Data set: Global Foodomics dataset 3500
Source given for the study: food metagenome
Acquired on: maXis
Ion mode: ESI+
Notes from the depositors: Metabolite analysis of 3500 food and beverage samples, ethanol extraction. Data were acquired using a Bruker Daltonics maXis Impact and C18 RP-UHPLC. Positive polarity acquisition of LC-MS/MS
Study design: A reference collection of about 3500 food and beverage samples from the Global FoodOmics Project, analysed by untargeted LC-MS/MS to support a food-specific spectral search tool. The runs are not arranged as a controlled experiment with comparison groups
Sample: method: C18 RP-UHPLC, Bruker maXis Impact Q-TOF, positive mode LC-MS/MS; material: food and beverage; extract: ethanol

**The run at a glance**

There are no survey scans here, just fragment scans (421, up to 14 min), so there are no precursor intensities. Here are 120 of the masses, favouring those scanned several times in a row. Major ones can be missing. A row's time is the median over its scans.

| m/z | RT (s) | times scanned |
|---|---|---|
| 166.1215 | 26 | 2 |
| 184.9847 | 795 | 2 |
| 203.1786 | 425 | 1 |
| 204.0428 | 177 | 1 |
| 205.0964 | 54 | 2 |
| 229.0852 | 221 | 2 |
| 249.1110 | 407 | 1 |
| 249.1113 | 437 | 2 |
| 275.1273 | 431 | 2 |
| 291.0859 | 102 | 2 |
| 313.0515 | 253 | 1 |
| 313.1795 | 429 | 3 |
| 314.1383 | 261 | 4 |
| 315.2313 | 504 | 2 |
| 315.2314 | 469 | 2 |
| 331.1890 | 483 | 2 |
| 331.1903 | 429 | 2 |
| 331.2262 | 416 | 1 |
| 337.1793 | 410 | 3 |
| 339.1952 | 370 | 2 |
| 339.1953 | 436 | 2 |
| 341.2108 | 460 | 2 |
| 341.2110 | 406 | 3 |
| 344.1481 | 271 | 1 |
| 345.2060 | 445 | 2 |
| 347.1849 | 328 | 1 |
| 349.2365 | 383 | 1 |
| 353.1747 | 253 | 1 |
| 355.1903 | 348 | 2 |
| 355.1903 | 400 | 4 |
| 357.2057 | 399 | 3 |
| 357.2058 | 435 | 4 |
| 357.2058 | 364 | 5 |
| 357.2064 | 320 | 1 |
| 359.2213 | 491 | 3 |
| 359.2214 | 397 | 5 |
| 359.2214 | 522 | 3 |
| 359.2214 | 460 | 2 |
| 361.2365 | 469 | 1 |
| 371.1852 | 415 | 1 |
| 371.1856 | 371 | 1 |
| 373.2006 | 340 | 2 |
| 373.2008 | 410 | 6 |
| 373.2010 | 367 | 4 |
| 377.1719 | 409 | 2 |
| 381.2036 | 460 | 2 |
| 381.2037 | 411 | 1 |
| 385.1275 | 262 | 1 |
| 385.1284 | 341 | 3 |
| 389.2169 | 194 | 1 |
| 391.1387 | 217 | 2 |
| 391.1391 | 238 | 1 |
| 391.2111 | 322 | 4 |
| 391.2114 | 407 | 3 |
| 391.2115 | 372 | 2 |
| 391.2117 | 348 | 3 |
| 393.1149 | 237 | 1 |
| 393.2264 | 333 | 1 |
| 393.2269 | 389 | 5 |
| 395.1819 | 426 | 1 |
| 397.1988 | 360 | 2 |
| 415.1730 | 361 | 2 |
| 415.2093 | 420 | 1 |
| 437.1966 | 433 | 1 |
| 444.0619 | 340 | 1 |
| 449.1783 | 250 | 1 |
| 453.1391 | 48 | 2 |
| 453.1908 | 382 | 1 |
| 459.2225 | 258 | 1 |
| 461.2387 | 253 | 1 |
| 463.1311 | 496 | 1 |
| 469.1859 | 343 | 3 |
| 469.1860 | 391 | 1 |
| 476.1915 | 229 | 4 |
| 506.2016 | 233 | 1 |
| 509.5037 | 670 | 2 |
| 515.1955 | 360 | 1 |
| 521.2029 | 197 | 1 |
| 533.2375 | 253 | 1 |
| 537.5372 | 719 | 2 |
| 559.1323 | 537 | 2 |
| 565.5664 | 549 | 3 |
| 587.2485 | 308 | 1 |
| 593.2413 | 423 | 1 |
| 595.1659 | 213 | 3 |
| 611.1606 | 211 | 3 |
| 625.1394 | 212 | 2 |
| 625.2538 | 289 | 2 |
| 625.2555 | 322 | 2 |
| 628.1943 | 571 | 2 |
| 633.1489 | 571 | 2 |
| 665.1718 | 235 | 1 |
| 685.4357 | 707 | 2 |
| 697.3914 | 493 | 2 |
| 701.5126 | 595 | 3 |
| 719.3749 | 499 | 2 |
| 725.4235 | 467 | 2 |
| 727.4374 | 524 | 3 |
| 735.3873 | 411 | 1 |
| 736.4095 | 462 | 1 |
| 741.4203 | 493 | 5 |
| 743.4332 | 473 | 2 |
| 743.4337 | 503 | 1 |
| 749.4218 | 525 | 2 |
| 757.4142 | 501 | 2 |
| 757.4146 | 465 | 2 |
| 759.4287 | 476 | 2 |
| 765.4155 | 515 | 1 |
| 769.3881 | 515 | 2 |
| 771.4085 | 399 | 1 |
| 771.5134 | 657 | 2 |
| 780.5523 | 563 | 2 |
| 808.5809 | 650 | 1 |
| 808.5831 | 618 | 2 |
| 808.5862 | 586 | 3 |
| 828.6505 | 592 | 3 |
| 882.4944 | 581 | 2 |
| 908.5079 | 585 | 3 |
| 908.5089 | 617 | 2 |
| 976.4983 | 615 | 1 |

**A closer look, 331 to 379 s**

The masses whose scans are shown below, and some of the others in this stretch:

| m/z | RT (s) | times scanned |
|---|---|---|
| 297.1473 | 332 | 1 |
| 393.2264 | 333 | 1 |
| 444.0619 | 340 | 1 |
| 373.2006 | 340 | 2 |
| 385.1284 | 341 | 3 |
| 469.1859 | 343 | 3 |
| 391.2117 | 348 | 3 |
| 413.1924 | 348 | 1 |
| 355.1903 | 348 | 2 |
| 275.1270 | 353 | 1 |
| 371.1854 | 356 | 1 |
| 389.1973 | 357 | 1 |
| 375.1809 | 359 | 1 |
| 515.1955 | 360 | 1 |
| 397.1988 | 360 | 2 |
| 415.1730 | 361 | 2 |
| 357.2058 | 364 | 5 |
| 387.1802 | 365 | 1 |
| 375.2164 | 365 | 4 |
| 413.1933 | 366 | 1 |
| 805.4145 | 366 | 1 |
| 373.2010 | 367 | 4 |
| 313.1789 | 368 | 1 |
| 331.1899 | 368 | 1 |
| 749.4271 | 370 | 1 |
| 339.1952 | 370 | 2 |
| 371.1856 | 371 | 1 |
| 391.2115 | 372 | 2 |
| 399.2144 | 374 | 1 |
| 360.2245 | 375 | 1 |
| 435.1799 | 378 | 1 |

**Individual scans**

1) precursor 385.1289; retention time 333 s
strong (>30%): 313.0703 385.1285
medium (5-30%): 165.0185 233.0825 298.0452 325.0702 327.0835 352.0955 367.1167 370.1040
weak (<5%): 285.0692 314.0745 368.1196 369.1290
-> C21H21O7+; most likely C21H20O7 as [M+H]+. No structure assigned. (p = 0.95). Likely class: Isoflavonoids.
Annotated peaks:
165.0185 C8H5O4+
298.0452 C16H10O6+•
313.0703 C17H13O6+ loss of C4H8O
325.0702 C18H13O6+ loss of C3H8O
327.0835 C18H15O6+ loss of C3H6O
367.1167 C21H19O6+ loss of H2O
370.1040 C20H18O7+•
385.1285 C21H21O7+ (precursor)

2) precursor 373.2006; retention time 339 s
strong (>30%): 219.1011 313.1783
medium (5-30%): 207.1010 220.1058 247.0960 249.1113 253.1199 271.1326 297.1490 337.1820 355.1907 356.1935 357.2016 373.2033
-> Ion formula C22H29O5+; adduct and structure open. (p = 0.99).
Annotated peaks:
207.1010 C12H15O3+ loss of C10H14O2
219.1011 C13H15O3+ loss of C9H14O2
247.0960 C14H15O4+ loss of C8H14O
249.1113 C14H17O4+ loss of C8H12O
253.1199 C17H17O2+ loss of C5H12O3
271.1326 C17H19O3+ loss of C5H10O2
297.1490 C19H21O3+ loss of C3H8O2
313.1783 C20H25O3+ loss of C2H4O2
355.1907 C22H27O4+ loss of H2O

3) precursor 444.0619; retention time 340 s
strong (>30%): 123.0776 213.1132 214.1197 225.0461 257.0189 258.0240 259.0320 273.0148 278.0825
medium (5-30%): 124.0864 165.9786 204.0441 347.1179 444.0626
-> C19H18N5O2S3+; most likely C19H17N5O2S3 as [M+H]+. No structure assigned. (p = 0.97). Likely class: Benzene and substituted derivatives.
Annotated peaks:
123.0776 C6H9N3+•
124.0864 C6H10N3+
213.1132 C12H13N4+
214.1197 C12H14N4+•
278.0825 C12H14N4O2S+•
347.1179 C19H17N5S+•
444.0626 C19H18N5O2S3+ (precursor)
Chance of each structure for C19H17N5O2S3 [M+H]+:
Cc1cc(C)nc(NS(=O)(=O)c2ccc(NSc3nc4ccccc4s3)cc2)n1 (in silico) (0.14)
other (0.86)

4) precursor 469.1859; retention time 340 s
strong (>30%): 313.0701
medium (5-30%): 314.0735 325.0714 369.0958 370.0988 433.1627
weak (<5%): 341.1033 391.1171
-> C26H29O8+; most likely C26H28O8 as [M+H]+. No structure assigned. (p = 0.90).
Annotated peaks:
313.0701 C17H13O6+ loss of C9H16O2
369.0958 C20H17O7+ loss of C6H12O
391.1171 C23H19O6+
433.1627 C26H25O6+ loss of 2 H2O

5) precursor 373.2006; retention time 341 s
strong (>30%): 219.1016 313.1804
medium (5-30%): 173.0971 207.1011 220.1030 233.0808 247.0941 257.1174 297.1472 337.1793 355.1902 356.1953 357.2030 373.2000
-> Ion formula C22H29O5+; adduct and structure open. (p = 0.99).
Annotated peaks:
207.1011 C12H15O3+ loss of C10H14O2
219.1016 C13H15O3+ loss of C9H14O2
233.0808 C13H13O4+ loss of C9H16O
247.0941 C14H15O4+ loss of C8H14O
257.1174 C16H17O3+ loss of C6H12O2
297.1472 C19H21O3+ loss of C3H8O2
313.1804 C20H25O3+ loss of C2H4O2
337.1793 C22H25O3+ loss of 2 H2O
355.1902 C22H27O4+ loss of H2O
373.2000 C22H29O5+ (precursor)

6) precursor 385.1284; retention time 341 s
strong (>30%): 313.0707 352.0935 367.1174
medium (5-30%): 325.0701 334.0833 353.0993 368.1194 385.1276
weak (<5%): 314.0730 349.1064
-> C21H21O7+; most likely C21H20O7 as [M+H]+. No structure assigned. (p = 0.99). Likely class: Isoflavonoids.
Annotated peaks:
313.0707 C17H13O6+ loss of C4H8O
325.0701 C18H13O6+ loss of C3H8O
349.1064 C21H17O5+ loss of 2 H2O
352.0935 C20H16O6+•
367.1174 C21H19O6+ loss of H2O
385.1276 C21H21O7+ (precursor)

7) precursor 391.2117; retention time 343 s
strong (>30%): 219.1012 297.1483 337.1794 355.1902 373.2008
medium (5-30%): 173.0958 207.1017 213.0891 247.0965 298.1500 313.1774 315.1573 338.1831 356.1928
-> C22H31O6+; most likely C22H30O6 as [M+H]+. No structure assigned. (p = 0.74).
Annotated peaks:
173.0958 C12H13O+
207.1017 C12H15O3+ loss of C10H16O3
213.0891 C14H13O2+ loss of C8H18O4
219.1012 C13H15O3+ loss of C9H16O3
247.0965 C14H15O4+ loss of C8H16O2
297.1483 C19H21O3+
313.1774 C20H25O3+ loss of C2H6O3
315.1573 C19H23O4+ loss of C3H8O2
337.1794 C22H25O3+ loss of 3 H2O
355.1902 C22H27O4+ loss of 2 H2O
373.2008 C22H29O5+ loss of H2O

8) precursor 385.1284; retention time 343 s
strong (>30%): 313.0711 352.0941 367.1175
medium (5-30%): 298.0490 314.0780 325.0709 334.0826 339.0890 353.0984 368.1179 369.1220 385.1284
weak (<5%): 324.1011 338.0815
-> C21H21O7+; most likely C21H20O7 as [M+H]+. No structure assigned. (p = 0.98). Likely class: Isoflavonoids.
Annotated peaks:
313.0711 C17H13O6+ loss of C4H8O
325.0709 C18H13O6+ loss of C3H8O
352.0941 C20H16O6+•
367.1175 C21H19O6+ loss of H2O
385.1284 C21H21O7+ (precursor)

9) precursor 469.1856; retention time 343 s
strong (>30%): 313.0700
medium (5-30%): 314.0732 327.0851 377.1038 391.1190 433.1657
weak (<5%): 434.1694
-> C26H29O8+; most likely C26H28O8 as [M+H]+. No structure assigned. (p = 0.91).
Annotated peaks:
313.0700 C17H13O6+ loss of C9H16O2
327.0851 C18H15O6+ loss of C8H14O2

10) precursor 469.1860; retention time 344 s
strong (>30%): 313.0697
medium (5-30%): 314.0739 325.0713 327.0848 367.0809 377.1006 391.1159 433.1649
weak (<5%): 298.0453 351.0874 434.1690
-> C26H29O8+; most likely C26H28O8 as [M+H]+. No structure assigned. (p = 0.90).
Annotated peaks:
313.0697 C17H13O6+ loss of C9H16O2
325.0713 C18H13O6+ loss of C8H16O2
327.0848 C18H15O6+ loss of C8H14O2
367.0809 C20H15O7+ loss of C6H14O
391.1159 C23H19O6+
433.1649 C26H25O6+ loss of 2 H2O

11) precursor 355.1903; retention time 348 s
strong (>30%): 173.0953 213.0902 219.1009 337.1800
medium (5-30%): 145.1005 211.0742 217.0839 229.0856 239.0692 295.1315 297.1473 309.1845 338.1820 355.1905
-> Elutes with scan 7, and the two masses fit one molecule, C22H30O6, as [M+H]+ there and [M+H-2H2O]+ here. So this ion is probably C22H27O4+.
Annotated peaks:
145.1005 C11H13+
173.0953 C12H13O+ loss of C10H14O3
211.0742 C14H11O2+ loss of C8H16O2
213.0902 C14H13O2+ loss of C8H14O2
217.0839 C13H13O3+ loss of C9H14O
219.1009 C13H15O3+ loss of C9H12O
229.0856 C14H13O3+ loss of C8H14O
239.0692 C15H11O3+ loss of C7H16O
295.1315 C19H19O3+ loss of C3H8O
297.1473 C19H21O3+ loss of C3H6O
309.1845 C21H25O2+ loss of CH2O2
337.1800 C22H25O3+ loss of H2O
355.1905 C22H27O4+ (precursor)

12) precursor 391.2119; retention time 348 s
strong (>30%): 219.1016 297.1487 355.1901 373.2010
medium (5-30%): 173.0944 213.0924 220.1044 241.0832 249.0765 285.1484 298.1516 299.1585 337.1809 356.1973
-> C22H31O6+; most likely C22H30O6 as [M+H]+. No structure assigned. (p = 0.75).
Annotated peaks:
173.0944 C12H13O+
219.1016 C13H15O3+ loss of C9H16O3
285.1484 C18H21O3+ loss of C4H10O3
297.1487 C19H21O3+
355.1901 C22H27O4+ loss of 2 H2O
356.1973 C22H28O4+•
373.2010 C22H29O5+ loss of H2O

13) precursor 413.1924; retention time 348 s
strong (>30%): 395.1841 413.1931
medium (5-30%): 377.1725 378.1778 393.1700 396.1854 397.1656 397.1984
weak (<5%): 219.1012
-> Elutes with scan 7, and together they fit one molecule, C22H30O6, as [M+H]+ there and [M+Na]+ here. The ion is then C22H30NaO6+.

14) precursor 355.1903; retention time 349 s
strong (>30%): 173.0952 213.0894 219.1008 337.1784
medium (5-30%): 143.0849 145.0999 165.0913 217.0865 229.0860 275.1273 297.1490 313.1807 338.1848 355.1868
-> Comes out with scan 7, and together they fit one molecule, C22H30O6, as [M+H]+ there and [M+H-2H2O]+ here. The ion is then C22H27O4+.
Annotated peaks:
143.0849 C11H11+
145.0999 C11H13+
165.0913 C10H13O2+ loss of C12H14O2
173.0952 C12H13O+ loss of C10H14O3
213.0894 C14H13O2+ loss of C8H14O2
219.1008 C13H15O3+ loss of C9H12O
229.0860 C14H13O3+ loss of C8H14O
275.1273 C16H19O4+ loss of C6H8
297.1490 C19H21O3+ loss of C3H6O
337.1784 C22H25O3+ loss of H2O
338.1848 C22H26O3+•
355.1868 C22H27O4+ (precursor)

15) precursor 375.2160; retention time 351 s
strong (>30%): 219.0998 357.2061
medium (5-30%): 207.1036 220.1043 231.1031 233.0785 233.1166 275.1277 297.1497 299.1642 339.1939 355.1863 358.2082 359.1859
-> C22H31O5+; most likely C22H30O5 as [M+H]+. No structure assigned. (p = 0.78).
Annotated peaks:
219.0998 C13H15O3+ loss of C9H16O2
233.0785 C13H13O4+ loss of C9H18O
233.1166 C14H17O3+ loss of C8H14O2
275.1277 C16H19O4+ loss of C6H12O
299.1642 C19H23O3+ loss of C3H8O2
339.1939 C22H27O3+ loss of 2 H2O
357.2061 C22H29O4+ loss of H2O
359.1859 C21H27O5+ loss of CH4
Chance of each structure for C22H30O5 [M+H]+:
C=C(C)C1CCC(C)(O)C2Oc3cc(CCCCC)c(C(=O)O)c(O)c3C12 (0.12)
CCCCCc1cc2c(c(O)c1C(=O)O)C1C=C(C)CCC1(O)C(C)(C)O2 (0.10)
Cannabielsoic acid B, C=C(C)C1CCC(C)(O)C2Oc3c(C(=O)O)c(CCCCC)cc(O)c3C12 (0.09)
other (0.69)

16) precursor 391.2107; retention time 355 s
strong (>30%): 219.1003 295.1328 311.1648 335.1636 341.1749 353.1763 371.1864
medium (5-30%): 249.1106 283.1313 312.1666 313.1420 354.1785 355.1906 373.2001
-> Ion formula C22H31O6+; adduct and structure open. A better scan would help confirm this.

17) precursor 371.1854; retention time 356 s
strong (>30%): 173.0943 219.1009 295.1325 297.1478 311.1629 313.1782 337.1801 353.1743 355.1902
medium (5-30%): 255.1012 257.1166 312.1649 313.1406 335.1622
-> Ion formula C22H27O5+; adduct and structure open. (p = 0.99).
Annotated peaks:
173.0943 C12H13O+ loss of C10H14O4
219.1009 C13H15O3+ loss of C9H12O2
255.1012 C16H15O3+ loss of C6H12O2
257.1166 C16H17O3+ loss of C6H10O2
295.1325 C19H19O3+ loss of C3H8O2
297.1478 C19H21O3+ loss of C3H6O2
311.1629 C20H23O3+ loss of C2H4O2
313.1406 C19H21O4+ loss of C3H6O
313.1782 C20H25O3+ loss of C2H2O2
335.1622 C22H23O3+ loss of 2 H2O
353.1743 C22H25O4+ loss of H2O

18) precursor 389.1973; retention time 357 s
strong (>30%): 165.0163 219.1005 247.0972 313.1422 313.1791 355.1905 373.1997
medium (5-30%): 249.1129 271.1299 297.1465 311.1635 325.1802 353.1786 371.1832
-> Best ion formula, uncertain: C22H29O6+. (p = 0.54).
Annotated peaks:
165.0163 C8H5O4+
219.1005 C13H15O3+ loss of C9H14O3
271.1299 C17H19O3+ loss of C5H10O3
297.1465 C19H21O3+ loss of C3H8O3
311.1635 C20H23O3+ loss of C2H6O3
313.1422 C19H21O4+ loss of C3H8O2
313.1791 C20H25O3+ loss of C2H4O3
325.1802 C21H25O3+ loss of CH2O2 + H2O
371.1832 C22H27O5+ loss of H2O

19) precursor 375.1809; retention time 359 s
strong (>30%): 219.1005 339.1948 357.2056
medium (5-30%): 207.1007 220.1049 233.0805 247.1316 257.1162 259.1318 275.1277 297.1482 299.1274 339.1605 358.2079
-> Best ion formula, uncertain: C21H27O6+. (p = 0.56).
Annotated peaks:
207.1007 C12H15O3+ loss of C9H12O3
219.1005 C13H15O3+ loss of C8H12O3
233.0805 C13H13O4+ loss of C8H14O2
247.1316 C15H19O3+ loss of C6H8O3
257.1162 C16H17O3+ loss of C5H10O3
259.1318 C16H19O3+ loss of C5H8O3
275.1277 C16H19O4+ loss of C5H8O2
297.1482 C19H21O3+ loss of C2H6O3
299.1274 C18H19O4+ loss of C3H8O2
Chance of each structure for C21H26O6 [M+H]+:
COc1cc(CC2COC(c3ccc(OC)c(OC)c3)C2CO)ccc1O (0.18)
COc1ccc(C2Oc3c(OC)cc(C(O)C(C)O)cc3C2C)cc1OC (0.04)
COc1cc(C2OCC(C(O)c3ccc(OC)c(OC)c3)C2C)ccc1O (0.03)
other (0.75)

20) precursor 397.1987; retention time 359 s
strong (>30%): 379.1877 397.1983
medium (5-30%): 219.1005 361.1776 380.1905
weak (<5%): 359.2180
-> C22H30NaO5+; most likely C22H30O5 as [M+Na]+. No structure assigned. This ion alone may not settle the call. (p = 0.76).
Annotated peaks:
219.1005 C13H15O3+ loss of C9H15NaO2
379.1877 C22H28NaO4+ loss of H2O
397.1983 C22H30NaO5+ (precursor)

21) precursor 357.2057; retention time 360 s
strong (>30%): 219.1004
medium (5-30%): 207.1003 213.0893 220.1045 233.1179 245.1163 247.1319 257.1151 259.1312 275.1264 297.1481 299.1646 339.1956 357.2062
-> Ion formula C22H29O4+; adduct and structure open. (p = 0.99).
Annotated peaks:
207.1003 C12H15O3+ loss of C10H14O
213.0893 C14H13O2+ loss of C8H16O2
219.1004 C13H15O3+ loss of C9H14O
245.1163 C15H17O3+ loss of C7H12O
247.1319 C15H19O3+ loss of C7H10O
257.1151 C16H17O3+ loss of C6H12O
259.1312 C16H19O3+ loss of C6H10O
275.1264 C16H19O4+ loss of C6H10
297.1481 C19H21O3+ loss of C3H8O
299.1646 C19H23O3+ loss of C3H6O
339.1956 C22H27O3+ loss of H2O
357.2062 C22H29O4+ (precursor)

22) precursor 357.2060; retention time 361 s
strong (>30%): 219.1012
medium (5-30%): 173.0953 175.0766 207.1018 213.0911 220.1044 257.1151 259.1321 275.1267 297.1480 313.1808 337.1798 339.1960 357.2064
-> Ion formula C22H29O4+; adduct and structure open. (p = 0.99).
Annotated peaks:
173.0953 C12H13O+ loss of C10H16O3
207.1018 C12H15O3+ loss of C10H14O
213.0911 C14H13O2+ loss of C8H16O2
219.1012 C13H15O3+ loss of C9H14O
257.1151 C16H17O3+ loss of C6H12O
259.1321 C16H19O3+ loss of C6H10O
275.1267 C16H19O4+ loss of C6H10
297.1480 C19H21O3+ loss of C3H8O
339.1960 C22H27O3+ loss of H2O
357.2064 C22H29O4+ (precursor)

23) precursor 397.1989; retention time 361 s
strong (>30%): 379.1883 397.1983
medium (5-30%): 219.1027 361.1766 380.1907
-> C22H30NaO5+; most likely C22H30O5 as [M+Na]+. No structure assigned. This ion alone may not settle the call. (p = 0.76).
Annotated peaks:
379.1883 C22H28NaO4+ loss of H2O
397.1983 C22H30NaO5+ (precursor)

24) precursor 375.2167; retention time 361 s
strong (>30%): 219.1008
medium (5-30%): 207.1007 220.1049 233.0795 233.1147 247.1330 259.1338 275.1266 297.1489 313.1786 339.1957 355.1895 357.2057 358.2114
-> Ion formula C22H31O5+; adduct and structure open. (p = 1.00).
Annotated peaks:
207.1007 C12H15O3+ loss of C10H16O2
219.1008 C13H15O3+ loss of C9H16O2
233.0795 C13H13O4+ loss of C9H18O
233.1147 C14H17O3+ loss of C8H14O2
247.1330 C15H19O3+ loss of C7H12O2
275.1266 C16H19O4+ loss of C6H12O
297.1489 C19H21O3+
313.1786 C20H25O3+ loss of C2H6O2
339.1957 C22H27O3+ loss of 2 H2O
357.2057 C22H29O4+ loss of H2O

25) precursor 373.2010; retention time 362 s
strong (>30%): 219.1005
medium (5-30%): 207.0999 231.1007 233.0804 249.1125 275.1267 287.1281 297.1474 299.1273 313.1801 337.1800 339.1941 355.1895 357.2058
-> Ion formula C22H29O5+; adduct and structure open. (p = 0.99).
Annotated peaks:
207.0999 C12H15O3+ loss of C10H14O2
219.1005 C13H15O3+ loss of C9H14O2
231.1007 C14H15O3+ loss of C8H14O2
233.0804 C13H13O4+ loss of C9H16O
249.1125 C14H17O4+ loss of C8H12O
275.1267 C16H19O4+ loss of C6H10O
287.1281 C17H19O4+ loss of C5H10O
297.1474 C19H21O3+ loss of C3H8O2
299.1273 C18H19O4+ loss of C4H10O
313.1801 C20H25O3+ loss of C2H4O2
337.1800 C22H25O3+ loss of 2 H2O
355.1895 C22H27O4+ loss of H2O

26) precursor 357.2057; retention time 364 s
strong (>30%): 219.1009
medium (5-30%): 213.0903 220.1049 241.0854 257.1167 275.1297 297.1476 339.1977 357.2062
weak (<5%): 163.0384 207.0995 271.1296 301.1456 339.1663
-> Ion formula C22H29O4+; adduct and structure open. (p = 0.99).
Annotated peaks:
163.0384 C9H7O3+ loss of C13H22O
207.0995 C12H15O3+ loss of C10H14O
213.0903 C14H13O2+ loss of C8H16O2
219.1009 C13H15O3+ loss of C9H14O
241.0854 C15H13O3+ loss of C7H16O
257.1167 C16H17O3+ loss of C6H12O
271.1296 C17H19O3+ loss of C5H10O
297.1476 C19H21O3+ loss of C3H8O
357.2062 C22H29O4+ (precursor)

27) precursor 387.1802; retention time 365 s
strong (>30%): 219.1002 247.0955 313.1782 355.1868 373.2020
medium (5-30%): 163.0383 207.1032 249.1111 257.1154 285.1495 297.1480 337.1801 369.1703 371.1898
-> Best ion formula, uncertain: C22H27O6+. (p = 0.88).
Annotated peaks:
163.0383 C9H7O3+
219.1002 C13H15O3+ loss of C9H12O3
247.0955 C14H15O4+ loss of C8H12O2
249.1111 C14H17O4+ loss of C8H10O2
257.1154 C16H17O3+ loss of C6H10O3
297.1480 C19H21O3+ loss of C3H6O3
313.1782 C20H25O3+ loss of C2H2O3
369.1703 C22H25O5+ loss of H2O

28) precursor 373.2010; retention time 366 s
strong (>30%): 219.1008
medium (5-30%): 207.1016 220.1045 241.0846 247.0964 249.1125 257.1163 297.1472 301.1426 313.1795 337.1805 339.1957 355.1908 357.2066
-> Ion formula C22H29O5+; adduct and structure open. (p = 0.99).
Annotated peaks:
207.1016 C12H15O3+ loss of C10H14O2
219.1008 C13H15O3+ loss of C9H14O2
241.0846 C15H13O3+ loss of C7H16O2
247.0964 C14H15O4+ loss of C8H14O
249.1125 C14H17O4+ loss of C8H12O
257.1163 C16H17O3+ loss of C6H12O2
297.1472 C19H21O3+ loss of C3H8O2
301.1426 C18H21O4+ loss of C4H8O
313.1795 C20H25O3+ loss of C2H4O2
355.1908 C22H27O4+ loss of H2O

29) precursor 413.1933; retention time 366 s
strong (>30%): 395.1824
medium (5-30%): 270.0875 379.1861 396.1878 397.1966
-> C22H30NaO6+; most likely C22H30O6 as [M+Na]+. No structure assigned. (p = 0.76).
Annotated peaks:
395.1824 C22H28NaO5+ loss of H2O

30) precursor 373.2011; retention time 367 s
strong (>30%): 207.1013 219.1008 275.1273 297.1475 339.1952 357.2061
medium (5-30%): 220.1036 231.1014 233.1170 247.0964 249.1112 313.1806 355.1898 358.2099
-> Ion formula C22H29O5+; adduct and structure open. (p = 0.99).
Annotated peaks:
207.1013 C12H15O3+ loss of C10H14O2
219.1008 C13H15O3+ loss of C9H14O2
231.1014 C14H15O3+ loss of C8H14O2
233.1170 C14H17O3+ loss of C8H12O2
247.0964 C14H15O4+ loss of C8H14O
249.1112 C14H17O4+ loss of C8H12O
275.1273 C16H19O4+ loss of C6H10O
297.1475 C19H21O3+ loss of C3H8O2
355.1898 C22H27O4+ loss of H2O

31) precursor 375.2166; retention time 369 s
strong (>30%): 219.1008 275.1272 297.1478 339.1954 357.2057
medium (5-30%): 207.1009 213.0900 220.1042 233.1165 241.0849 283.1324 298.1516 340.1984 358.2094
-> Ion formula C22H31O5+; adduct and structure open. (p = 1.00).
Annotated peaks:
207.1009 C12H15O3+ loss of C10H16O2
213.0900 C14H13O2+ loss of C8H18O3
219.1008 C13H15O3+ loss of C9H16O2
233.1165 C14H17O3+ loss of C8H14O2
275.1272 C16H19O4+ loss of C6H12O
297.1478 C19H21O3+
339.1954 C22H27O3+ loss of 2 H2O
357.2057 C22H29O4+ loss of H2O

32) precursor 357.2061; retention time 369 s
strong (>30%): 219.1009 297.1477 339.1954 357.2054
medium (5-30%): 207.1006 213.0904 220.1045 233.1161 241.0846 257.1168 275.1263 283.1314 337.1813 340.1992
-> Ion formula C22H29O4+; adduct and structure open. (p = 0.99).
Annotated peaks:
207.1006 C12H15O3+ loss of C10H14O
213.0904 C14H13O2+ loss of C8H16O2
219.1009 C13H15O3+ loss of C9H14O
233.1161 C14H17O3+ loss of C8H12O
241.0846 C15H13O3+ loss of C7H16O
257.1168 C16H17O3+ loss of C6H12O
275.1263 C16H19O4+ loss of C6H10
283.1314 C18H19O3+ loss of C4H10O
297.1477 C19H21O3+ loss of C3H8O
339.1954 C22H27O3+ loss of H2O
357.2054 C22H29O4+ (precursor)

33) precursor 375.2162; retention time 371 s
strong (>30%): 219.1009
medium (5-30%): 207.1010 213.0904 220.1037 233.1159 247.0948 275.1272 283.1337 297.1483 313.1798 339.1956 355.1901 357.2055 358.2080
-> Ion formula C22H31O5+; adduct and structure open. (p = 1.00).
Annotated peaks:
207.1010 C12H15O3+ loss of C10H16O2
213.0904 C14H13O2+ loss of C8H18O3
219.1009 C13H15O3+ loss of C9H16O2
233.1159 C14H17O3+ loss of C8H14O2
247.0948 C14H15O4+ loss of C8H16O
275.1272 C16H19O4+ loss of C6H12O
297.1483 C19H21O3+
313.1798 C20H25O3+ loss of C2H6O2
339.1956 C22H27O3+ loss of 2 H2O
357.2055 C22H29O4+ loss of H2O

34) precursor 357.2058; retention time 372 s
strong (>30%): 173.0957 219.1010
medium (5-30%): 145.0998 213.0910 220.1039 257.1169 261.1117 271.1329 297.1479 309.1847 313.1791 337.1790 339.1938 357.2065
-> Ion formula C22H29O4+; adduct and structure open. (p = 0.99).
Annotated peaks:
145.0998 C11H13+
173.0957 C12H13O+ loss of C10H16O3
213.0910 C14H13O2+ loss of C8H16O2
219.1010 C13H15O3+ loss of C9H14O
257.1169 C16H17O3+ loss of C6H12O
261.1117 C15H17O4+ loss of C7H12
271.1329 C17H19O3+ loss of C5H10O
297.1479 C19H21O3+ loss of C3H8O
309.1847 C21H25O2+ loss of CH4O2
313.1791 C20H25O3+ loss of C2H4O
339.1938 C22H27O3+ loss of H2O
357.2065 C22H29O4+ (precursor)

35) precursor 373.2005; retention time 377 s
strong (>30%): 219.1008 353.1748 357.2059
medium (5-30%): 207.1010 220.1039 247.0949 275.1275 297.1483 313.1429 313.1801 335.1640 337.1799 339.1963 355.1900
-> Ion formula C22H29O5+; adduct and structure open. (p = 0.99).
Annotated peaks:
207.1010 C12H15O3+ loss of C10H14O2
219.1008 C13H15O3+ loss of C9H14O2
247.0949 C14H15O4+ loss of C8H14O
275.1275 C16H19O4+ loss of C6H10O
297.1483 C19H21O3+ loss of C3H8O2
313.1429 C19H21O4+ loss of C3H8O
313.1801 C20H25O3+ loss of C2H4O2
337.1799 C22H25O3+ loss of 2 H2O
355.1900 C22H27O4+ loss of H2O

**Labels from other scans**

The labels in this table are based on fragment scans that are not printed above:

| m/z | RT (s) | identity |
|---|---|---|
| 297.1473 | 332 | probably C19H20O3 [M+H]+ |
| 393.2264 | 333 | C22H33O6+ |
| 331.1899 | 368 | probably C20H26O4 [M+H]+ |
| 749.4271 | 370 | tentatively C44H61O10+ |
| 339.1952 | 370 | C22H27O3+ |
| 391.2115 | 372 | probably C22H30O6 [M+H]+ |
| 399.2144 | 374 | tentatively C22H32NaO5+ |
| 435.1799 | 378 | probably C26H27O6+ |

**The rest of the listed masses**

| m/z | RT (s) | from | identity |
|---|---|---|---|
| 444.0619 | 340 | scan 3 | probably C19H17N5O2S3 [M+H]+ |
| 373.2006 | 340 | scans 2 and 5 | C22H29O5+ |
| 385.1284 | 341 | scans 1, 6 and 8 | probably C21H20O7 [M+H]+ |
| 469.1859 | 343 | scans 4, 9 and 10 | probably C26H28O8 [M+H]+ |
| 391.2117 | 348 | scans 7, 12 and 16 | probably C22H30O6 [M+H]+ |
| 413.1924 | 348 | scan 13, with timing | probably [M+Na]+ of the molecule that gives 391.2117 (C22H30O6) |
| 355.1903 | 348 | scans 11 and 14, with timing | probably [M+H-2H2O]+ of the molecule that gives 391.2117 (C22H30O6) |
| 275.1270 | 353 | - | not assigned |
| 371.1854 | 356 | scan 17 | C22H27O5+ |
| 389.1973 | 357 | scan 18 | tentatively C22H29O6+ |
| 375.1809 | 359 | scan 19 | tentatively C21H27O6+ |
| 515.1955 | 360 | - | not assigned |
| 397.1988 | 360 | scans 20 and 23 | probably C22H30O5 [M+Na]+ |
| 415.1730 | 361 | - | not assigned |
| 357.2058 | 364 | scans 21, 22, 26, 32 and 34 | C22H29O4+ |
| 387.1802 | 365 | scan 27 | tentatively C22H27O6+ |
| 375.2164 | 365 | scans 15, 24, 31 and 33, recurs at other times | probably C22H30O5 [M+H]+ (perhaps background, or a peak's tail) |
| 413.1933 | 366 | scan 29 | probably C22H30O6 [M+Na]+ |
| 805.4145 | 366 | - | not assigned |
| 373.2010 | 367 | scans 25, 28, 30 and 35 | C22H29O5+ |
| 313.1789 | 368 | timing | probably [M+H-H2O]+ of the molecule that gives 331.1899 (C20H26O4) |
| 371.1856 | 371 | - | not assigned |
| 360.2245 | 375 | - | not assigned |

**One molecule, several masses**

- At 348 s, 3 masses probably come from one molecule, C22H30O6: 391.2117 [M+H]+, 413.1924 [M+Na]+ and 355.1903 [M+H-2H2O]+.
- At 368 s, 2 masses probably come from one molecule, C20H26O4: 331.1899 [M+H]+ and 313.1789 [M+H-H2O]+.